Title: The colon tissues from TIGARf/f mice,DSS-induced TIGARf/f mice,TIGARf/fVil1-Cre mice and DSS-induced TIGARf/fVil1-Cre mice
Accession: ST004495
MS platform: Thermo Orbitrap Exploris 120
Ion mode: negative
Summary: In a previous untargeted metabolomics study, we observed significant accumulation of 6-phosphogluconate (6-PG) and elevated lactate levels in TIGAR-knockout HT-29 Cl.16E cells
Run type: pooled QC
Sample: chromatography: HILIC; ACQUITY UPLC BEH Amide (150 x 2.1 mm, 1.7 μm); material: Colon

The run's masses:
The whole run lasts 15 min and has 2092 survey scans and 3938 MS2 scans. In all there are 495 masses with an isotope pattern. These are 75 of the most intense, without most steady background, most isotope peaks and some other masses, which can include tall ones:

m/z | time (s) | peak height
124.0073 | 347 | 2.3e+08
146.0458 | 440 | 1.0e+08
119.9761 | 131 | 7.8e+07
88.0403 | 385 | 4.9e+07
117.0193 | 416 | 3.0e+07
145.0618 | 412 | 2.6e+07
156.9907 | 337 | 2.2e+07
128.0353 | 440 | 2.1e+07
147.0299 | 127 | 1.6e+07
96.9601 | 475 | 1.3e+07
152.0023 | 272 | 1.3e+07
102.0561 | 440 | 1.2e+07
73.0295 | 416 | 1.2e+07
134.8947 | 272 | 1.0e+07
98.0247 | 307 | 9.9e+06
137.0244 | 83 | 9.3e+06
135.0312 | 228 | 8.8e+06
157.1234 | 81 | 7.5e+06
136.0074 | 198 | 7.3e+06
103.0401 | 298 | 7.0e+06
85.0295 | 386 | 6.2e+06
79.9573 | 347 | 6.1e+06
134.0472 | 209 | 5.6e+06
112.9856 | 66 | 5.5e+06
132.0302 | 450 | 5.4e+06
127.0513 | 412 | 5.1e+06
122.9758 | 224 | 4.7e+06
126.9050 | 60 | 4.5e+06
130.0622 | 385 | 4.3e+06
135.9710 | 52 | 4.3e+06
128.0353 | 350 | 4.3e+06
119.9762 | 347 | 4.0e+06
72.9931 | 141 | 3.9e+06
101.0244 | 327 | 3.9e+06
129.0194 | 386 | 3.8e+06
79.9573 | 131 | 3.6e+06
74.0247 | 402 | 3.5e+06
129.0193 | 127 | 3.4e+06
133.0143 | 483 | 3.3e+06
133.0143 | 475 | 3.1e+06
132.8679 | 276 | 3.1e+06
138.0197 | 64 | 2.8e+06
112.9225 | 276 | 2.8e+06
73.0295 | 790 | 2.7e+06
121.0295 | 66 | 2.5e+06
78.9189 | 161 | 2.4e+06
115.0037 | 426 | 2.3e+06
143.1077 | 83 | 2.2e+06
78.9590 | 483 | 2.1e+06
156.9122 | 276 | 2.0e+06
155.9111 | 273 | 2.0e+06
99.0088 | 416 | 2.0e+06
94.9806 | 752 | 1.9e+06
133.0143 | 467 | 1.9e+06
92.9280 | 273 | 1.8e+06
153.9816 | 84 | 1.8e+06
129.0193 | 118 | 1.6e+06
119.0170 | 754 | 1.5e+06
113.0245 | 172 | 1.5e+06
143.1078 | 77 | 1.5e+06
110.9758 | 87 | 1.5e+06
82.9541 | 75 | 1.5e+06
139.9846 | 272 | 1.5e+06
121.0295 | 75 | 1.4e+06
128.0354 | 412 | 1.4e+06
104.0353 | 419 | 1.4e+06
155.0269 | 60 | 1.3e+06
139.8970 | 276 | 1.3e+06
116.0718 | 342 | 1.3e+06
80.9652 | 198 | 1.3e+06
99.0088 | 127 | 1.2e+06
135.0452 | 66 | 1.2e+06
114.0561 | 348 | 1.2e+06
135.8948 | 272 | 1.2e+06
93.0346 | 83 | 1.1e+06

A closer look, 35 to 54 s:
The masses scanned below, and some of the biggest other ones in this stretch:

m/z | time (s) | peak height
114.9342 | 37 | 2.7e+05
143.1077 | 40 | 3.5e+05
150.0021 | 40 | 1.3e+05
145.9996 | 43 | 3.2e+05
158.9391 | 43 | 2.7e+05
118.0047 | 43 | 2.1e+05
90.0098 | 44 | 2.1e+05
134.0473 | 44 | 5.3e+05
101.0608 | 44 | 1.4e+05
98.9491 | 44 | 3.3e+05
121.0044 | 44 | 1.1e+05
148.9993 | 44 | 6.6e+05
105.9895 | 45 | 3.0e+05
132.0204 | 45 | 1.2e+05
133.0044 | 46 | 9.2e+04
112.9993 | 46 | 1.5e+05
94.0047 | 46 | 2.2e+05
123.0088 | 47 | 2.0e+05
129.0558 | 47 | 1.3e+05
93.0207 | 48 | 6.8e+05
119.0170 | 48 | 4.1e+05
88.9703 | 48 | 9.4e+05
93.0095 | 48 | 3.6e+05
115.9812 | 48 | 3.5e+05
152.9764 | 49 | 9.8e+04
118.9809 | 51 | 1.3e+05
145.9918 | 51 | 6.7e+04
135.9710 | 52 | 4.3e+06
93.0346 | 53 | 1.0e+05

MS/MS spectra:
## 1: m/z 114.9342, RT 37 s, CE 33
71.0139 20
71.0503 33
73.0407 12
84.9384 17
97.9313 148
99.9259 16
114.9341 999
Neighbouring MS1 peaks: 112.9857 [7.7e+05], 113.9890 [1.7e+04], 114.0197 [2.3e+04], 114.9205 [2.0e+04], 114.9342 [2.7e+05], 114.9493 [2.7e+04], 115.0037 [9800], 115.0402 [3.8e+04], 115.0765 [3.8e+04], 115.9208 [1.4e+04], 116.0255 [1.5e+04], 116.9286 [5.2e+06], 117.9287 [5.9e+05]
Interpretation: No annotation.

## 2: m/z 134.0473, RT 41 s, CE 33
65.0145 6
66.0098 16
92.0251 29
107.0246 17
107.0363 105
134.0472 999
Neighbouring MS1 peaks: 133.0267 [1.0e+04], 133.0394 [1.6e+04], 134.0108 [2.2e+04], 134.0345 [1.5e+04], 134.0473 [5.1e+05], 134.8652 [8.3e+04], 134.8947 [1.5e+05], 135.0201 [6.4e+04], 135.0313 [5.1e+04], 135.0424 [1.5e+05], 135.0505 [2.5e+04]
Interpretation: Ion C5H4N5-, likely [M-H]- of C5H5N5; structure open. Estimated probability 0.99.
Assigned peaks:
  m/z 65.0145 C3HN2- loss of C2H3N3
  m/z 92.0251 C4H2N3- loss of CH2N2
  m/z 107.0363 C4H3N4- loss of HCN
  m/z 134.0472 C5H4N5- precursor
Structure candidates for C5H5N5 [M-H]-, most likely first:
  Adenine, Nc1nc[nH]c2ncnc1-2 (38%)
  something else (62%)

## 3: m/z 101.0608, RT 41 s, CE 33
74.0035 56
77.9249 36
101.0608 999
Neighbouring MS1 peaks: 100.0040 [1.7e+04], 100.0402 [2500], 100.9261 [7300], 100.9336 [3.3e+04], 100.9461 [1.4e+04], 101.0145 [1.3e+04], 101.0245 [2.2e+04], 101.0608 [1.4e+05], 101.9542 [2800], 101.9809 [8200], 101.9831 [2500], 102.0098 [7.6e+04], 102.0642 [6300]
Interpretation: The ion is C5H9O2-. This scan alone may not settle the call.

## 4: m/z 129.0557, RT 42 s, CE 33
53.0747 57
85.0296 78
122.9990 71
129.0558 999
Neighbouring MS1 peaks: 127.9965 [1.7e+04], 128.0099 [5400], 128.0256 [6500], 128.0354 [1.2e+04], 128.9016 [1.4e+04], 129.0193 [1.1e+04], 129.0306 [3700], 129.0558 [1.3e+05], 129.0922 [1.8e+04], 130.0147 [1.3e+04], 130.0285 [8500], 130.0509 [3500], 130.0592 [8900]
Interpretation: The ion is C6H9O3-.

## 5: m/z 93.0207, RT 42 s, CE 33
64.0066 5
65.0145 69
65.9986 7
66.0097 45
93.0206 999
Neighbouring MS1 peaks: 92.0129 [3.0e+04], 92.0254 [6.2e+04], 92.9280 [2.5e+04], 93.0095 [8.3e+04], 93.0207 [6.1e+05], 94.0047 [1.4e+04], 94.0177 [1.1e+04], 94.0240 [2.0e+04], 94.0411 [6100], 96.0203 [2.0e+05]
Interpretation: Ion C3HN4-, likely [M-H]- of C3H2N4; structure open.

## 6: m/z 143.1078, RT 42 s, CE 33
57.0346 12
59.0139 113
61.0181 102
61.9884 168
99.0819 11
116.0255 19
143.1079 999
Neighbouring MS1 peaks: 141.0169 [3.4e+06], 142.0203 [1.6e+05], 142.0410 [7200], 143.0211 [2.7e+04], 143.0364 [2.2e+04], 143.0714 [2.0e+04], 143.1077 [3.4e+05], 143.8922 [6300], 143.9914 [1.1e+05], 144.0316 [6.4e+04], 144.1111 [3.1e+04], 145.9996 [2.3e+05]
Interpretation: The ion is C8H15O2-.

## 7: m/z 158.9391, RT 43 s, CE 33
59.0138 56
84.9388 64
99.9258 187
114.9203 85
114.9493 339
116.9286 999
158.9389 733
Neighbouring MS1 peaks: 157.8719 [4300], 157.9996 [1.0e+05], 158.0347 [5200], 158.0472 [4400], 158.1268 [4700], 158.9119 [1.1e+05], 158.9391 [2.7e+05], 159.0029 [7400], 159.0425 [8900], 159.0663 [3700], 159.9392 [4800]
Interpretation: Likely inorganic or metal-containing ion. Estimated probability 0.80.

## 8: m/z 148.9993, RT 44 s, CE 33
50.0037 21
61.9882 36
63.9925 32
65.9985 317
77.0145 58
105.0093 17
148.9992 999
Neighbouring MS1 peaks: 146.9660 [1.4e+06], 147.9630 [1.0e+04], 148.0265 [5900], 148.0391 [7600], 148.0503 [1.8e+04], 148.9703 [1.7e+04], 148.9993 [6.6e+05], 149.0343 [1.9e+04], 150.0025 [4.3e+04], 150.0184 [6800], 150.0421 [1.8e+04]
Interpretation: The ion is C6HN2O3-. Estimated probability 0.99.
Assigned peaks:
  m/z 50.0037 C3N- loss of C3HNO3
  m/z 65.9985 C3NO- loss of C3HNO2
  m/z 77.0145 C4HN2- loss of C2O3
  m/z 148.9992 C6HN2O3- precursor

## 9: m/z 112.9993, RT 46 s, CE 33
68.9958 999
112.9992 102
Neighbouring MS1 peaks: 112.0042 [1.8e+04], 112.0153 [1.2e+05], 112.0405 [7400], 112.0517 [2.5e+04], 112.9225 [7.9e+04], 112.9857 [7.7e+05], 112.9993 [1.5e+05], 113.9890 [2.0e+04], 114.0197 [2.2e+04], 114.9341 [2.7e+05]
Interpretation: Ion C3HN2O3-, likely [M-H]- of C3H2N2O3; structure open. Some main peaks are unassigned, so the spectrum may be mixed. The spectrum may be mixed.

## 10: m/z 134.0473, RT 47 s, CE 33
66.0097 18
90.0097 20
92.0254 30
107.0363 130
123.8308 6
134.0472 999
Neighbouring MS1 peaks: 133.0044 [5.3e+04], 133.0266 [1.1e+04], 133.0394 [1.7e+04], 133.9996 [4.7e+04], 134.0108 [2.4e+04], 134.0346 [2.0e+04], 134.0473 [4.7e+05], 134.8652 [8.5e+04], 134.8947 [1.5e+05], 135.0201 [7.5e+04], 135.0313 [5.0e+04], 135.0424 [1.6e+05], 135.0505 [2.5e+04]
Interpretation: [M-H]- of C5H5N5; a weak lead is Adenine, Nc1nc[nH]c2ncnc1-2 or something close to it. Estimated probability 0.57.
Assigned peaks:
  m/z 90.0097 C4N3- loss of CH4N2
  m/z 92.0254 C4H2N3- loss of CH2N2
  m/z 107.0363 C4H3N4- loss of HCN
  m/z 134.0472 C5H4N5- precursor
Structure candidates for C5H5N5 [M-H]-, most likely first:
  Adenine, Nc1nc[nH]c2ncnc1-2 (32%)
  something else (68%)

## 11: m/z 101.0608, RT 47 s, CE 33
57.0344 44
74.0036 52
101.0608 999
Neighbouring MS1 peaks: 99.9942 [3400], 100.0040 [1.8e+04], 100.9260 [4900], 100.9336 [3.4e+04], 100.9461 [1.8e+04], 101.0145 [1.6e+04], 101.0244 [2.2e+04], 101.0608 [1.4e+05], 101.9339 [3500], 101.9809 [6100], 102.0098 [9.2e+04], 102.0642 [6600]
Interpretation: Ion C5H9O2-, likely [M-H]- of C5H10O2; structure open.

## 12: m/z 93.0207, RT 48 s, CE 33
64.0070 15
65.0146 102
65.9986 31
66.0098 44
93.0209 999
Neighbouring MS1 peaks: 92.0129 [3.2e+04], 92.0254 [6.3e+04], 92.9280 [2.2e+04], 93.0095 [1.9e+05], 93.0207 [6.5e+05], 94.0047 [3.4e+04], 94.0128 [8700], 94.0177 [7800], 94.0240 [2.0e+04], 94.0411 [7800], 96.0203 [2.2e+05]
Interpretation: Ion C3HN4-, likely [M-H]- of C3H2N4; structure open.

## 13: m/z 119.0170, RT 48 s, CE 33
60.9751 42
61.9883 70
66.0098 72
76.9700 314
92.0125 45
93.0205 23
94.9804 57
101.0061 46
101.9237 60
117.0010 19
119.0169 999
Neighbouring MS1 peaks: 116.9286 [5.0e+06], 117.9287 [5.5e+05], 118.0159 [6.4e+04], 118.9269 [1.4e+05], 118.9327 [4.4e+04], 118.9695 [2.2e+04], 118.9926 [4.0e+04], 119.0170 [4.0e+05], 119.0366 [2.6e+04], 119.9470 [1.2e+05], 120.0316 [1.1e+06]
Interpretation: Likely inorganic or metal-containing ion. This scan alone may not settle the call. Estimated probability 0.78.

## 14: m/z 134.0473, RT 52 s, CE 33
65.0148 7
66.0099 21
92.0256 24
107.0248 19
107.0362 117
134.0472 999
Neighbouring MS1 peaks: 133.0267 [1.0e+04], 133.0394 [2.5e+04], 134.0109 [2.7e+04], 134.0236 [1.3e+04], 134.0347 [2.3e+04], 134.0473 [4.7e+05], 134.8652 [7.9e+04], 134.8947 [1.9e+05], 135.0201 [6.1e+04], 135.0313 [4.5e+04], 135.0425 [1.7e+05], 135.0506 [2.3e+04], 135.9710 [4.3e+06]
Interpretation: Ion C5H4N5-, likely [M-H]- of C5H5N5; structure open. Estimated probability 0.99.
Assigned peaks:
  m/z 65.0148 C3HN2- loss of C2H3N3
  m/z 92.0256 C4H2N3- loss of CH2N2
  m/z 107.0362 C4H3N4- loss of HCN
  m/z 134.0472 C5H4N5- precursor
Structure candidates for C5H5N5 [M-H]-, most likely first:
  Adenine, Nc1nc[nH]c2ncnc1-2 (38%)
  something else (62%)

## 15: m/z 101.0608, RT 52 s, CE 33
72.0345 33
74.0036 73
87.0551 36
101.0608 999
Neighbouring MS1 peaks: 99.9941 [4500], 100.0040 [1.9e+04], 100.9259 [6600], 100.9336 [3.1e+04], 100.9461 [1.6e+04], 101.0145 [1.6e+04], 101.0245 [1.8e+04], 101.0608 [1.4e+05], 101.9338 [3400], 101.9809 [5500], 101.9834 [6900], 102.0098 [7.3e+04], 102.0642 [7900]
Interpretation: Ion formula probably C5H9O2-.

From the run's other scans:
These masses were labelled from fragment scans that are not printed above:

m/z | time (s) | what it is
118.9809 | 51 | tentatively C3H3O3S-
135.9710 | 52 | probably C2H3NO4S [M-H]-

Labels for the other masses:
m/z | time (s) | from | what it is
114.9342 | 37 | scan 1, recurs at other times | unlabelled (perhaps background, or a peak's tail)
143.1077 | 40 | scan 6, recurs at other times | probably C8H15O2- (perhaps background, or a peak's tail)
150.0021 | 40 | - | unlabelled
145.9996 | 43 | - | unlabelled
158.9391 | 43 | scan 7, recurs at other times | probably an inorganic or metal-containing ion (perhaps background, or a peak's tail)
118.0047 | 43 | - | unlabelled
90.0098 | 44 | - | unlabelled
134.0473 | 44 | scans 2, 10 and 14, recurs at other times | tentatively Adenine or an isomer, C5H5N5 [M-H]- (perhaps background, or a peak's tail)
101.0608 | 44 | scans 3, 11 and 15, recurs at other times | probably C5H10O2 [M-H]- (perhaps background, or a peak's tail)
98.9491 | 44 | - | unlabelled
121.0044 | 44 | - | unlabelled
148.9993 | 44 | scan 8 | C6HN2O3-
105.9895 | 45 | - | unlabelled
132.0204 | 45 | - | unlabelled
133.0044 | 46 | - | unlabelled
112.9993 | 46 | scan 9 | probably C3H2N2O3 [M-H]- (the spectrum may be mixed)
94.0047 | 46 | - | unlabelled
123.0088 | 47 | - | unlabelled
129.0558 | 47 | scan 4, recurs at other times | probably C6H9O3- (perhaps background, or a peak's tail)
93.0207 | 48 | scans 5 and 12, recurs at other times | probably C3H2N4 [M-H]- (perhaps background, or a peak's tail)
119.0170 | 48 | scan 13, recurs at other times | probably an inorganic or metal-containing ion (perhaps background, or a peak's tail)
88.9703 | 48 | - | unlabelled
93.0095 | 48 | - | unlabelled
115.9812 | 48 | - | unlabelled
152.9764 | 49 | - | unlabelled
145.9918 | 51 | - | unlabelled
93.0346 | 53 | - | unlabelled